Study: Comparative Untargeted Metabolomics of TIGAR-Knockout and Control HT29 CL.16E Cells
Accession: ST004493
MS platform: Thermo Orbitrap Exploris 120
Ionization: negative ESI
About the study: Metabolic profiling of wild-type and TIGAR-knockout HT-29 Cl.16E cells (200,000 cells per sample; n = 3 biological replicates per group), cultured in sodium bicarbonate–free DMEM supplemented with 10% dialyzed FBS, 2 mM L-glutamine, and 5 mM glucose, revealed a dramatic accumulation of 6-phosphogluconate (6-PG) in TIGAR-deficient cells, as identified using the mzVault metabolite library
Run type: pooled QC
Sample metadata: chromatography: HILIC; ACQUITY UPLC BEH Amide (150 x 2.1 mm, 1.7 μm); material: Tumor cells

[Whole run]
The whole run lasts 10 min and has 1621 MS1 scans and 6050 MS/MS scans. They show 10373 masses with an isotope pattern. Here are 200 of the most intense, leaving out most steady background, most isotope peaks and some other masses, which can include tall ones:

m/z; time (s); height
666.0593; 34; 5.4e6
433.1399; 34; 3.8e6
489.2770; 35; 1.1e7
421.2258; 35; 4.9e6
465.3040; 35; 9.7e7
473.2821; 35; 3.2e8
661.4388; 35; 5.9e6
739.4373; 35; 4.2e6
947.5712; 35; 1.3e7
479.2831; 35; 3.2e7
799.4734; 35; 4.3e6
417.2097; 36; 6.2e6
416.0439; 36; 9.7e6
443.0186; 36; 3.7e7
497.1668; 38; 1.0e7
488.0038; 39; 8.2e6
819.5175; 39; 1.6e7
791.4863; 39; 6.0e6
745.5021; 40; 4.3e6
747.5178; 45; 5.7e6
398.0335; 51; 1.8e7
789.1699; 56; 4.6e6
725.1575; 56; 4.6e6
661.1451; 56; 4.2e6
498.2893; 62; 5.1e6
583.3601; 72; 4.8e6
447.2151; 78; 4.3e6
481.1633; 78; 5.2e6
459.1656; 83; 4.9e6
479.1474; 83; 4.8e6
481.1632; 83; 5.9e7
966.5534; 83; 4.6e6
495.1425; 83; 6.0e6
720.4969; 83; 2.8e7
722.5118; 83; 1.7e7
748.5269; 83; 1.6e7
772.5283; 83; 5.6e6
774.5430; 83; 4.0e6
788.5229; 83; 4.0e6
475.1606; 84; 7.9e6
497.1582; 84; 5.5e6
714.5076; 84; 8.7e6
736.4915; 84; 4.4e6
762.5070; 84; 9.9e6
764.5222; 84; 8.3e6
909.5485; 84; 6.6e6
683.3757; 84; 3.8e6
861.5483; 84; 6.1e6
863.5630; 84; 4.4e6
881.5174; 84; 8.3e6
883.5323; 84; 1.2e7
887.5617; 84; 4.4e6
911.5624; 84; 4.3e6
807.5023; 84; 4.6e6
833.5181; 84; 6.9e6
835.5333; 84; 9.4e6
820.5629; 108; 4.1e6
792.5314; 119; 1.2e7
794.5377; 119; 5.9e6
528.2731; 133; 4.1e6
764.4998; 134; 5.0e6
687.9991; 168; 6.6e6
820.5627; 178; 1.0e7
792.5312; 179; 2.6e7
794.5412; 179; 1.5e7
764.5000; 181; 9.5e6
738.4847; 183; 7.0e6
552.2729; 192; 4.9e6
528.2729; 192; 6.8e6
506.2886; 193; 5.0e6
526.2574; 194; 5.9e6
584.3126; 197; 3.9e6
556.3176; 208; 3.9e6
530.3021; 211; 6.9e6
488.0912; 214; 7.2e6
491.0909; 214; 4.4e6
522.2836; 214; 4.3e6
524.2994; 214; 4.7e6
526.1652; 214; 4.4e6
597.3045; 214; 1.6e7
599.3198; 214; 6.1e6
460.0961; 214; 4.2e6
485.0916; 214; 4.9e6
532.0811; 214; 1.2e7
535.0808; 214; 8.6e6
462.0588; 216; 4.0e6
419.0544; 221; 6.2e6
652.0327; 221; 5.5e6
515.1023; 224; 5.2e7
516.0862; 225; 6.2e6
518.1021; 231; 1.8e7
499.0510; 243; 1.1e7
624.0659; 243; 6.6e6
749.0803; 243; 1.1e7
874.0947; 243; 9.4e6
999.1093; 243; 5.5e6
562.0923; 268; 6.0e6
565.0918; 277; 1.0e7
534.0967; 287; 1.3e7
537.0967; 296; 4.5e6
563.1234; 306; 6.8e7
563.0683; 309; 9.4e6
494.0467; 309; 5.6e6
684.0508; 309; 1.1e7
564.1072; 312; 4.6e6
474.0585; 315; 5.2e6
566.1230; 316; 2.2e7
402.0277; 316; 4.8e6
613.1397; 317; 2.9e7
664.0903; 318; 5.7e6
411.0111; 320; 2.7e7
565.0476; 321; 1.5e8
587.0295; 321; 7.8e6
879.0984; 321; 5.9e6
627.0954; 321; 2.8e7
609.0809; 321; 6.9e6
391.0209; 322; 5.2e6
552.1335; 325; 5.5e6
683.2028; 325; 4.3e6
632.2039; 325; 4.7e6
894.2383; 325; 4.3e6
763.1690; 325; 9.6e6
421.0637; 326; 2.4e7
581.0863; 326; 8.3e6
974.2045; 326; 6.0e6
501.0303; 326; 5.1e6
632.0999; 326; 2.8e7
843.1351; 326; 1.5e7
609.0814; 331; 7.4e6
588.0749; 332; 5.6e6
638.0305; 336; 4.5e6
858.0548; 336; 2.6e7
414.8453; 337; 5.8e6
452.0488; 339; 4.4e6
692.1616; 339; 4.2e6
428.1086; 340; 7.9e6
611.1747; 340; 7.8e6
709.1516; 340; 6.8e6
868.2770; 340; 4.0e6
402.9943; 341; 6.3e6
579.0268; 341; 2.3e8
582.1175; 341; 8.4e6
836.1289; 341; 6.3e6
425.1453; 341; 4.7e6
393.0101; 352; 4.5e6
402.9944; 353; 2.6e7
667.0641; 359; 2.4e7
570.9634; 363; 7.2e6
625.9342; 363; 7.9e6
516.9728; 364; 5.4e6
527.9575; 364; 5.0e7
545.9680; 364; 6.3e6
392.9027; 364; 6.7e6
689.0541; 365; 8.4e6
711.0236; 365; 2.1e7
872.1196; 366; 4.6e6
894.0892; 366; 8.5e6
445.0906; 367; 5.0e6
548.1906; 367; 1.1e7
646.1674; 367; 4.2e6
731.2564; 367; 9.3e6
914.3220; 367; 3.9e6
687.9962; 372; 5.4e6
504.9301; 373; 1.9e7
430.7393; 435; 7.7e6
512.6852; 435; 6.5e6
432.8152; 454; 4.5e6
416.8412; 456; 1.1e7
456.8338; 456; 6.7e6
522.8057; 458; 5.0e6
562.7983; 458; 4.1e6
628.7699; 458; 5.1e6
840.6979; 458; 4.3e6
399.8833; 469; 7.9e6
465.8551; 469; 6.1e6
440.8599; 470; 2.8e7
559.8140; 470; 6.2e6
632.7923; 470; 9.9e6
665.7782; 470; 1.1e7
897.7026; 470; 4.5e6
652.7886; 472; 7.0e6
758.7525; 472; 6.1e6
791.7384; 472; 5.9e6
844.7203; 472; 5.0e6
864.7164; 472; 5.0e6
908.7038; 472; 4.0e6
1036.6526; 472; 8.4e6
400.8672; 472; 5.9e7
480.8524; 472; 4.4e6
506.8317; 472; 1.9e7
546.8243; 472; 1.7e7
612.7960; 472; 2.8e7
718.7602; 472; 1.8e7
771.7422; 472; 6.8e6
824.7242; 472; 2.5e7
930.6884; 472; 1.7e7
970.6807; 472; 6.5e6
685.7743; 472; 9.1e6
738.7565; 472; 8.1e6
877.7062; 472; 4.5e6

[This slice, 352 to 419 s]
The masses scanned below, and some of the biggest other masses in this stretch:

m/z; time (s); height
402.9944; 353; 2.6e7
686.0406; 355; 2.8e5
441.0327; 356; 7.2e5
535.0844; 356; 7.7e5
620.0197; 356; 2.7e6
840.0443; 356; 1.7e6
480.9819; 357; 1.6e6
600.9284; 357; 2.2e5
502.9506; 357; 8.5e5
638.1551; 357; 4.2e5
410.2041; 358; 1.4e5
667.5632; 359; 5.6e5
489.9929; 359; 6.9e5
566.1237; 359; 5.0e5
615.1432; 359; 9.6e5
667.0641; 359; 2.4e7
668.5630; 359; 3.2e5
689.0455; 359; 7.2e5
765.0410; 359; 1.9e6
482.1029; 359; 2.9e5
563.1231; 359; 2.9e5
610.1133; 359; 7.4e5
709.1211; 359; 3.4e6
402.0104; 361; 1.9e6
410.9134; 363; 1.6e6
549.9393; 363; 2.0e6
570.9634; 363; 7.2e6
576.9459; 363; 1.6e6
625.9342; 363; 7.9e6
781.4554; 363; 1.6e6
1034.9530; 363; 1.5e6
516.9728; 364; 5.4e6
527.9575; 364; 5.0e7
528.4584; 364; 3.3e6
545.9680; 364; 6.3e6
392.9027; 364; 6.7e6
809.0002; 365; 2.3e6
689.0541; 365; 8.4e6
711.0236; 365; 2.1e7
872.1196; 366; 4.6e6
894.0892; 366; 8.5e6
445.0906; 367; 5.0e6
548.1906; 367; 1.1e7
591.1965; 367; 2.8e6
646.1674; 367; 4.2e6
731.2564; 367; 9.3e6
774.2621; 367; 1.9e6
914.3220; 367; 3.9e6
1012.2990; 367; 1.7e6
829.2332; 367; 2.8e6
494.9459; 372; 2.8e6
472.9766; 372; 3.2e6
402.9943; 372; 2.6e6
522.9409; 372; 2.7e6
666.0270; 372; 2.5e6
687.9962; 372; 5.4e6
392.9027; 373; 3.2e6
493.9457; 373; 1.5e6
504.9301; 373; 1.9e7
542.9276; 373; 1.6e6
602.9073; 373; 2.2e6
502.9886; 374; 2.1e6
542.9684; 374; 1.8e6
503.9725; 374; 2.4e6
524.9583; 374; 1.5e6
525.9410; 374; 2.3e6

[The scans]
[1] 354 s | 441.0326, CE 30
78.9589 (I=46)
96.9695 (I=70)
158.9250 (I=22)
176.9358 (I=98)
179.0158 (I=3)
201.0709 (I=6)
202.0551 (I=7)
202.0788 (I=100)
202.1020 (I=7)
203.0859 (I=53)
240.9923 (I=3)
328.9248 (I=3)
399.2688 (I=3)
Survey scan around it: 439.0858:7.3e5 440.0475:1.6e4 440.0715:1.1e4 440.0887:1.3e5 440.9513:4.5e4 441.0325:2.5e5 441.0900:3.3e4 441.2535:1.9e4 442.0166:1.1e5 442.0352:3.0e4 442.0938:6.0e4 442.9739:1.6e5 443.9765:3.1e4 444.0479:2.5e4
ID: Tentative composition C10H15N6O10P2-.

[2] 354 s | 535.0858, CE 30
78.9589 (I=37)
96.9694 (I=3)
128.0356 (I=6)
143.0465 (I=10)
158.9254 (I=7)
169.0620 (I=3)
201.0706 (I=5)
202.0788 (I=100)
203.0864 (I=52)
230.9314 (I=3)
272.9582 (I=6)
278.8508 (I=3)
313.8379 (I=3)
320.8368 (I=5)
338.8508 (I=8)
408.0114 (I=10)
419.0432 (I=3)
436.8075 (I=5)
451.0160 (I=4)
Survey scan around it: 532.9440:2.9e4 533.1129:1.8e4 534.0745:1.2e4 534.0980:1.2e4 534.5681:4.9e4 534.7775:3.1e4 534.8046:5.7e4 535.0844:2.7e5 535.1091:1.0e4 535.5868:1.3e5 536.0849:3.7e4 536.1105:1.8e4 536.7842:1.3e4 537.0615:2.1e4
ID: Likely multiply charged ion. Another ion of the same compound would help confirm this. Confidence 0.90. The spectrum may be mixed.

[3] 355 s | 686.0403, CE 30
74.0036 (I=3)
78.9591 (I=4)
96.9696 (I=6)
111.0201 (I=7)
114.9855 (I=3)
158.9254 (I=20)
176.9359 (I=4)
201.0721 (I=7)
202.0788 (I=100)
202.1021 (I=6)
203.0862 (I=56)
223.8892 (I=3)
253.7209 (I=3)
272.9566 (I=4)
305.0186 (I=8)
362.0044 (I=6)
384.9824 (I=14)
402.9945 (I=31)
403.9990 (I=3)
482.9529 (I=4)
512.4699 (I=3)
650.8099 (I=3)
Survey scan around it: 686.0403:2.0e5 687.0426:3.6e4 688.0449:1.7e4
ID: Tentatively CC(=O)NC1C(OP(=O)(O)OP(=O)(O)OCC2OC(n3ccc(=O)[nH]c3=O)C(O)C2O)OC(CO)C(O)C1OP(=O)(O)O or a related isomer (C17H28N3O20P3, [M-H]-). Confidence 0.50.
Annotated peaks:
402.9945: C9H13N2O12P2-
111.0201: C4H3N2O2-
96.9696: H2O4P-
78.9591: O3P-
Chance of each structure for C17H28N3O20P3 [M-H]-:
CC(=O)NC1C(OP(=O)(O)OP(=O)(O)OCC2OC(n3ccc(=O)[nH]c3=O)C(O)C2O)OC(CO)C(O)C1OP(=O)(O)O (0.39)
CC(=O)NC1C(OP(=O)(O)OP(=O)(O)OCC2OC(n3ccc(=O)[nH]c3=O)C(O)C2O)OC(COP(=O)(O)O)C(O)C1O (0.07)
none of these (0.54)

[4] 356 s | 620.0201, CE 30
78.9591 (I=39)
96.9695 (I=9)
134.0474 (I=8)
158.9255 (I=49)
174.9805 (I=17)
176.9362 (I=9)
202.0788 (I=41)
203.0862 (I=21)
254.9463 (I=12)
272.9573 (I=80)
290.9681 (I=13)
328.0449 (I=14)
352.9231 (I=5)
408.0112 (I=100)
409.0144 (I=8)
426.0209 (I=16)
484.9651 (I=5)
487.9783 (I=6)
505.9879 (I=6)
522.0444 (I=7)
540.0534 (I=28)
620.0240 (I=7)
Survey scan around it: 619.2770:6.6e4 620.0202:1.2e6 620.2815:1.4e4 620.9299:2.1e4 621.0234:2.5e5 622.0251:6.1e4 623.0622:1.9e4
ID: Tentatively Nc1ncnc2c1ncn2C1OC(COP(=O)(O)OP(=O)(O)OCC2OCC(O)=C2O)C(O)C1OP(=O)(O)O or a related isomer (C15H22N5O16P3, [M-H]-). Confidence 0.50.
Annotated peaks:
620.0240: C15H21N5O16P3- (precursor)
540.0534: C15H20N5O13P2- (loss of HPO3)
522.0444: C15H18N5O12P2- (loss of H3PO4)
505.9879: C10H15N5O13P3-
487.9783: C10H13N5O12P3-
254.9463: C5H5O8P2-
174.9805: C5H4O5P-
134.0474: C5H4N5-
96.9695: H2O4P-
78.9591: O3P-

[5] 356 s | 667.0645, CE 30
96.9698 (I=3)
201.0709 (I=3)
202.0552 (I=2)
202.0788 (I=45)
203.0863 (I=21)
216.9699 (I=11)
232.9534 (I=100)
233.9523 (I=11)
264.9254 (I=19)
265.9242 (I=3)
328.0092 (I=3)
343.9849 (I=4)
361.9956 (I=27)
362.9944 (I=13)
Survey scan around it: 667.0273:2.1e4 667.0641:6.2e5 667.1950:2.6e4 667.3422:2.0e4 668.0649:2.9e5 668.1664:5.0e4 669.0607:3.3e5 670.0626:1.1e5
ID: Likely inorganic or metal-containing ion. Confidence 0.80.

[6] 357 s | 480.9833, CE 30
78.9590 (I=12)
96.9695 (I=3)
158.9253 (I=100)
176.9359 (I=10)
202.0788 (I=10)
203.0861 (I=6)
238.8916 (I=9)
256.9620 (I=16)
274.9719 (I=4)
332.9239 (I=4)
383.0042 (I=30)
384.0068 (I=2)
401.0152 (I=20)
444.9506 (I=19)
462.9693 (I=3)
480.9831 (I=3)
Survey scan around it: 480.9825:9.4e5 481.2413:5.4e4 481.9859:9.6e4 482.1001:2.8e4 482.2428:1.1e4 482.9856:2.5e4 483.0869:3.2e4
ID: Putatively TTP (C10H17N2O14P3, [M-H]-): Cc1cn(C2CC(O)C(COP(=O)(O)OP(=O)(O)OP(=O)(O)O)O2)c(=O)nc1O.
Annotated peaks:
480.9831: C10H16N2O14P3- (precursor)
401.0152: C10H15N2O11P2- (loss of HPO3)
383.0042: C10H13N2O10P2- (loss of H3PO4)
256.9620: C5H7O8P2-
96.9695: H2O4P- dihydrogen phosphate
78.9590: O3P- metaphosphate

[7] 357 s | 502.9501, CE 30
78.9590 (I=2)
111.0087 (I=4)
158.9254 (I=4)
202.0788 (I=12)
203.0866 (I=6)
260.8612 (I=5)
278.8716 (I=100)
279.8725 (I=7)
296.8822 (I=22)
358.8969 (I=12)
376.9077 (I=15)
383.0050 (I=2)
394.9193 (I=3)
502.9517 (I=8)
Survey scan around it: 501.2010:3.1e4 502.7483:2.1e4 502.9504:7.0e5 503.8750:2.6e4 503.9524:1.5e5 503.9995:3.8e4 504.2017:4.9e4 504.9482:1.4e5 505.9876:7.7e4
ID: Likely inorganic or metal-containing ion. Confidence 0.65.

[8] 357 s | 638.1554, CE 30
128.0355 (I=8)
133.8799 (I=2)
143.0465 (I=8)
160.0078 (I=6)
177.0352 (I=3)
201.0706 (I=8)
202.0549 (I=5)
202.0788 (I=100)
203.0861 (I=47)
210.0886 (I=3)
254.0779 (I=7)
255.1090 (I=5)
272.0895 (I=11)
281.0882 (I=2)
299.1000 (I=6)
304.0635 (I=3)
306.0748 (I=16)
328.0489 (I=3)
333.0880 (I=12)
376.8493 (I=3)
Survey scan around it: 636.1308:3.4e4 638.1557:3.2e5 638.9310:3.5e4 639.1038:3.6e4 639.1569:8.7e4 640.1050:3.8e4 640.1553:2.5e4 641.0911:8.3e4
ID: Unassigned.

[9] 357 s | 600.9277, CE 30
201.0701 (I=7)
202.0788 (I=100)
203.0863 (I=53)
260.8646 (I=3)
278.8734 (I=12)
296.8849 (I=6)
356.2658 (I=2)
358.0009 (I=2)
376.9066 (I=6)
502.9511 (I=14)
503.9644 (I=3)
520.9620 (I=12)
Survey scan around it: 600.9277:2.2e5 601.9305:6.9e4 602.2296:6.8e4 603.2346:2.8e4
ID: Precursor loses HPO3 to 520.9620, H3PO4 to 502.9511.

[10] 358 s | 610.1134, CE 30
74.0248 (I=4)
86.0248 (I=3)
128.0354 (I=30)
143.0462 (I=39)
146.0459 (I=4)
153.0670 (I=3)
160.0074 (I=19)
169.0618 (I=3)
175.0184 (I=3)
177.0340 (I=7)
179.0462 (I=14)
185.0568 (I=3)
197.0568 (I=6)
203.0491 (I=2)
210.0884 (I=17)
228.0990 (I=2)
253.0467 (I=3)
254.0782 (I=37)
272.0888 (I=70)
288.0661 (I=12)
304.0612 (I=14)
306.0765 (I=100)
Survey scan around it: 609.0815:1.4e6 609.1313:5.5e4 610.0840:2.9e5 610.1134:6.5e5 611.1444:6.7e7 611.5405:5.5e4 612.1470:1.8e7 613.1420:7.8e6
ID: Not annotated.

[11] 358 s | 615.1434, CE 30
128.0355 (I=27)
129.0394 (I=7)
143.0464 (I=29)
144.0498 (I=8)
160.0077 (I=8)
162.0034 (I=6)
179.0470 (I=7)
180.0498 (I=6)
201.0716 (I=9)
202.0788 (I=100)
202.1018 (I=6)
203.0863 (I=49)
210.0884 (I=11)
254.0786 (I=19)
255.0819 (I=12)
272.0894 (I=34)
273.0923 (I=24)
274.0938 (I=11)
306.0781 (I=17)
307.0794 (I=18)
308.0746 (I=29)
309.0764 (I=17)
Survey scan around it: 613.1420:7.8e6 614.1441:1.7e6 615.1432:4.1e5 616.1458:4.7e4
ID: Unassigned.

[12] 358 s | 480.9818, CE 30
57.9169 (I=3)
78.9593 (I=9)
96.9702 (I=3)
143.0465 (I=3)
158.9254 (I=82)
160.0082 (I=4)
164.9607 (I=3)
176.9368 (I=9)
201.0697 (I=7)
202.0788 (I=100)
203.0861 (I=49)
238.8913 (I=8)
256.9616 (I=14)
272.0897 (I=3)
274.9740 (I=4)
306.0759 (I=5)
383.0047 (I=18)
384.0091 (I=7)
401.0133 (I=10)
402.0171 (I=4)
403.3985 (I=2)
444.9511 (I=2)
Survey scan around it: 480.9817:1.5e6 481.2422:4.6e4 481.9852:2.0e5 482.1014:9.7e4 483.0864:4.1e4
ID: Tentatively TTP, Cc1cn(C2CC(O)C(COP(=O)(O)OP(=O)(O)OP(=O)(O)O)O2)c(=O)[nH]c1=O (C10H17N2O14P3, [M-H]-).

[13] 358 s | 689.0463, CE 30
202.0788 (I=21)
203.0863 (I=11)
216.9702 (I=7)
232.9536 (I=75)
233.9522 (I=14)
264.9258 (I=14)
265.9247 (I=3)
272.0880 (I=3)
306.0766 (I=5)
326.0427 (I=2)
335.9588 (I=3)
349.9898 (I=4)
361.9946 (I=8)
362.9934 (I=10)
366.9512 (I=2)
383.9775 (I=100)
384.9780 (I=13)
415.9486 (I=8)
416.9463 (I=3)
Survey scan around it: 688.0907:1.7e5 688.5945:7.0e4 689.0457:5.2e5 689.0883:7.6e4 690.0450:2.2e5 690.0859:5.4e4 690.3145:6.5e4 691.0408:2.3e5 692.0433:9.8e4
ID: Likely inorganic or metal-containing ion. Confidence 0.65.

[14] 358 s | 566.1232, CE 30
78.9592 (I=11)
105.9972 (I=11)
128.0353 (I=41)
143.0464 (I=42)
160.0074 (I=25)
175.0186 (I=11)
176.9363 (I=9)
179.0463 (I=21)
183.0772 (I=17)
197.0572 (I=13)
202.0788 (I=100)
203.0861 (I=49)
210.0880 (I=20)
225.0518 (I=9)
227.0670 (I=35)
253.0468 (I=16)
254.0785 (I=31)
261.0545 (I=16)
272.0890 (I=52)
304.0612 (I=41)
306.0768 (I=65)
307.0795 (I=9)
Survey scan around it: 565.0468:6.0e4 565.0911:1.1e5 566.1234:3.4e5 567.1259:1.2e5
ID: Candidate ion formulas, none certain: C27H24N3O9S-, score 0.18.

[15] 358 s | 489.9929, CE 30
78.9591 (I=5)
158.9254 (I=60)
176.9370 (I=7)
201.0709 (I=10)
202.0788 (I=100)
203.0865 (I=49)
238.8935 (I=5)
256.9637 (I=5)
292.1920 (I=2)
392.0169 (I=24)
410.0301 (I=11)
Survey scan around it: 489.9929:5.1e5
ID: Ion formula C10H15N5O12P3-; adduct and structure open.

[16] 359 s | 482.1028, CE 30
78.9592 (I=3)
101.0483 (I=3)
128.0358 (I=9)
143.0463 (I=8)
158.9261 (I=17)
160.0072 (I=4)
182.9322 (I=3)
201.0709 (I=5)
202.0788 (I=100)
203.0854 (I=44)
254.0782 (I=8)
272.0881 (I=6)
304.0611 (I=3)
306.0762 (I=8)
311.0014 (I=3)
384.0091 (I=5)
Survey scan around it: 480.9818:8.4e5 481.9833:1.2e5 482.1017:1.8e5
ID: Candidate ion formulas, none certain: C23H20N3O7S-, score 0.47.

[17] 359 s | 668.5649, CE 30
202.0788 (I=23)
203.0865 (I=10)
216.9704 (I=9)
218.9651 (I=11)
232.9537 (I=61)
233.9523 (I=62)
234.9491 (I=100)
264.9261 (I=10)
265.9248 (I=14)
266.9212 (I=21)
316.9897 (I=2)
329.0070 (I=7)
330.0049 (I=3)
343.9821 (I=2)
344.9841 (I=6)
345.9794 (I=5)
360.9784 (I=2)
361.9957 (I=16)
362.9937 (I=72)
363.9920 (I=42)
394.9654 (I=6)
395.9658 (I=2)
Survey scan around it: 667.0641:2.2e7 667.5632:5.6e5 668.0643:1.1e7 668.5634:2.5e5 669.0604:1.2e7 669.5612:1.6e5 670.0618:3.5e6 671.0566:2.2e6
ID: Likely inorganic or metal-containing ion. Confidence 0.80. The spectrum may be mixed.

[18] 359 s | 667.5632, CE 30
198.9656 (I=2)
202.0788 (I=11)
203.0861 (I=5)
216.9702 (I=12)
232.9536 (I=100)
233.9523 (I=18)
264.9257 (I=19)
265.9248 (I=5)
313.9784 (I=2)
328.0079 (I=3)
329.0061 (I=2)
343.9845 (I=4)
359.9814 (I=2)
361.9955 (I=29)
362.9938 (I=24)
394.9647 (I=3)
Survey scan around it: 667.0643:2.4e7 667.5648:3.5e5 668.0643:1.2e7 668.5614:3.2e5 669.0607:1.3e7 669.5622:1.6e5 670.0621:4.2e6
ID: Likely inorganic or metal-containing ion. Confidence 0.80. The spectrum may be mixed.

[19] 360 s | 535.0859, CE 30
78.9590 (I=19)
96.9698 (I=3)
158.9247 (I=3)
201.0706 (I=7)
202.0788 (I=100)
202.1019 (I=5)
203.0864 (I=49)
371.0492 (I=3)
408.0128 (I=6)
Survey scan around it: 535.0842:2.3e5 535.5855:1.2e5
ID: Likely multiply charged ion. Another ion of the same compound would help confirm this. Confidence 0.90.

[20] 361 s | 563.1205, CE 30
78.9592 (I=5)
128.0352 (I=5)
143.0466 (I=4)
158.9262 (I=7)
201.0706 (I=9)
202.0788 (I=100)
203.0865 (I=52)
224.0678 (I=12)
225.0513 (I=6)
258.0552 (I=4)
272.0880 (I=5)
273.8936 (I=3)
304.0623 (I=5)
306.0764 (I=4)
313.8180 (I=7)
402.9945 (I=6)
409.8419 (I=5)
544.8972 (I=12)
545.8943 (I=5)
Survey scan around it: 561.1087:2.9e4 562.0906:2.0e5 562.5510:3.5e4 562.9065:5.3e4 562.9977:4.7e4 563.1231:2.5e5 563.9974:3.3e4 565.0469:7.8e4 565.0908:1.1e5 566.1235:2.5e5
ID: Candidate ion formulas, none certain: C30H19N4O8-, score 0.11.

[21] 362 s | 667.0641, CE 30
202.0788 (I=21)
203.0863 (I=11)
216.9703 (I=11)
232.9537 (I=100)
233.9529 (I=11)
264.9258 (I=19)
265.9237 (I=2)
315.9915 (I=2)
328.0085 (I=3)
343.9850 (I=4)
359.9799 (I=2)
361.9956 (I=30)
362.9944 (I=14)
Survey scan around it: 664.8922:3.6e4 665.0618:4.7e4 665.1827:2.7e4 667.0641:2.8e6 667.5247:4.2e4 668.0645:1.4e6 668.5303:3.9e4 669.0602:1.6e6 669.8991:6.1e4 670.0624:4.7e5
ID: Likely inorganic or metal-containing ion. Confidence 0.80.

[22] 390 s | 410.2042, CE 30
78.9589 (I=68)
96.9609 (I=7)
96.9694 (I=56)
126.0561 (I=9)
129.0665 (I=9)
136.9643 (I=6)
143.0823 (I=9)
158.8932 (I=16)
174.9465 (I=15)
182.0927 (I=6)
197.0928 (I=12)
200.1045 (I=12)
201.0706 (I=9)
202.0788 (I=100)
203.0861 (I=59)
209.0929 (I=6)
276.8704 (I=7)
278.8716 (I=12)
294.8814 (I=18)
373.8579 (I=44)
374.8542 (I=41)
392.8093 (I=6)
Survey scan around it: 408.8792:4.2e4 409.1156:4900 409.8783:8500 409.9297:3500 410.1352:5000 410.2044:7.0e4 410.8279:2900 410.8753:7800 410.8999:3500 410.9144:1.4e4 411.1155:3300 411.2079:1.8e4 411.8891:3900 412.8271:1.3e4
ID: Unknown.

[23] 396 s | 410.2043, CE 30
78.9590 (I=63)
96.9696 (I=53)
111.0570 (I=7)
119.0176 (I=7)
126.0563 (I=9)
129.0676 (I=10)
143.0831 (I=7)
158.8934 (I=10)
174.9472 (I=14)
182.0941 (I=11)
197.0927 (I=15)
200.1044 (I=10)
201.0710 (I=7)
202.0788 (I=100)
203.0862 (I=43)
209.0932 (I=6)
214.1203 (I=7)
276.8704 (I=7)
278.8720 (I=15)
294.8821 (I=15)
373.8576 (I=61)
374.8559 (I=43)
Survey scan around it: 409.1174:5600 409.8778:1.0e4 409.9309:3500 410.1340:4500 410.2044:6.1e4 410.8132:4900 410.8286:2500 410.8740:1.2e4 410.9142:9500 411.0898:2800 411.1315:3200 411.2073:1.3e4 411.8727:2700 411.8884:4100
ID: Unknown.

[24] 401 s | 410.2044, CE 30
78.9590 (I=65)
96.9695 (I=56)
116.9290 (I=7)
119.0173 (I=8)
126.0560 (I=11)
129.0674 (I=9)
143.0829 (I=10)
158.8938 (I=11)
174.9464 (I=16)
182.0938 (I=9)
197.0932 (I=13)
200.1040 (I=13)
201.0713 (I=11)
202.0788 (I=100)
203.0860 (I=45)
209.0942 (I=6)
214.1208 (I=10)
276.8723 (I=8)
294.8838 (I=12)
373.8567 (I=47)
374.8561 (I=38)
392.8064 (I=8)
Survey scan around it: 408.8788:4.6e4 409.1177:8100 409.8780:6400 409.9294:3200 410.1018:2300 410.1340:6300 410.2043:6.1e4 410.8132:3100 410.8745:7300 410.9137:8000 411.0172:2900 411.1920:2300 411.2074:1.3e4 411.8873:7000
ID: Unassigned.

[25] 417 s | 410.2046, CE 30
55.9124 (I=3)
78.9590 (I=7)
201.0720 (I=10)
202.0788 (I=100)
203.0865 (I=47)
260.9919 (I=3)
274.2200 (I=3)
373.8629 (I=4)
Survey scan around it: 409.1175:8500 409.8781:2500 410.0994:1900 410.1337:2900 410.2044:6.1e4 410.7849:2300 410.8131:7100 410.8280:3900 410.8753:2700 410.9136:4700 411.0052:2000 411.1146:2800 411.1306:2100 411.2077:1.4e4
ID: Unassigned.

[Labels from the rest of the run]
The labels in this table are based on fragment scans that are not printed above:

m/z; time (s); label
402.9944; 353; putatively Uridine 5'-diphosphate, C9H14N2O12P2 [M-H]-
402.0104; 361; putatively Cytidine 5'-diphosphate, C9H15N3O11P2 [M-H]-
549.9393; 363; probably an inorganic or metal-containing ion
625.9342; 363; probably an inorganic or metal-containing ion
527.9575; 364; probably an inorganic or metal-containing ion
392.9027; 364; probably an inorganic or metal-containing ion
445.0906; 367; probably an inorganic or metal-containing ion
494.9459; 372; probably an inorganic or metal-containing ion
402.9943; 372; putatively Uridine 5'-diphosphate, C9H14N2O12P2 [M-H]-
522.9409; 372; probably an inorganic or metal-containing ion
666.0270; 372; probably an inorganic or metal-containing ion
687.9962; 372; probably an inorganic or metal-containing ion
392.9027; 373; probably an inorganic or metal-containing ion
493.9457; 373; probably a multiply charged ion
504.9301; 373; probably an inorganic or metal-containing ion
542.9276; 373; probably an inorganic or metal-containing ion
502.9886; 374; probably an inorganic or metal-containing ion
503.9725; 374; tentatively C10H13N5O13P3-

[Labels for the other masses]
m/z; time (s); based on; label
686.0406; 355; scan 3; tentatively CC(=O)NC1C(OP(=O)(O)OP(=O)(O)OCC2OC(n3ccc(=O)[nH]c3=O)C(O)C2O)OC(CO)C(O)C1OP(=O)(O)O or an isomer, C17H28N3O20P3 [M-H]-
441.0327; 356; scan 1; tentatively C10H15N6O10P2-
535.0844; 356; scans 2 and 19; probably a multiply charged ion
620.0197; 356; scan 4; tentatively Nc1ncnc2c1ncn2C1OC(COP(=O)(O)OP(=O)(O)OCC2OCC(O)=C2O)C(O)C1OP(=O)(O)O or an isomer, C15H22N5O16P3 [M-H]-
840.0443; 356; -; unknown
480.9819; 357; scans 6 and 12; putatively TTP, C10H17N2O14P3 [M-H]-
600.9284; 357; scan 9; unknown
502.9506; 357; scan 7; probably an inorganic or metal-containing ion
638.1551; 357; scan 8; unknown
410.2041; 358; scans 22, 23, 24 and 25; unknown
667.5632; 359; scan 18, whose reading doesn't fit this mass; unknown
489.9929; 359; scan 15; probably C10H15N5O12P3-
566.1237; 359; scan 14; unknown
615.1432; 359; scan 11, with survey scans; probably an isotope peak of 611.1445
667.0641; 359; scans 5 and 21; probably an inorganic or metal-containing ion
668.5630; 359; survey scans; probably an isotope peak of 667.5632
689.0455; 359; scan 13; probably an inorganic or metal-containing ion
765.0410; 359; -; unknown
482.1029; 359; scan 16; unknown
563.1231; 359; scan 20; unknown
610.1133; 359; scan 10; unknown
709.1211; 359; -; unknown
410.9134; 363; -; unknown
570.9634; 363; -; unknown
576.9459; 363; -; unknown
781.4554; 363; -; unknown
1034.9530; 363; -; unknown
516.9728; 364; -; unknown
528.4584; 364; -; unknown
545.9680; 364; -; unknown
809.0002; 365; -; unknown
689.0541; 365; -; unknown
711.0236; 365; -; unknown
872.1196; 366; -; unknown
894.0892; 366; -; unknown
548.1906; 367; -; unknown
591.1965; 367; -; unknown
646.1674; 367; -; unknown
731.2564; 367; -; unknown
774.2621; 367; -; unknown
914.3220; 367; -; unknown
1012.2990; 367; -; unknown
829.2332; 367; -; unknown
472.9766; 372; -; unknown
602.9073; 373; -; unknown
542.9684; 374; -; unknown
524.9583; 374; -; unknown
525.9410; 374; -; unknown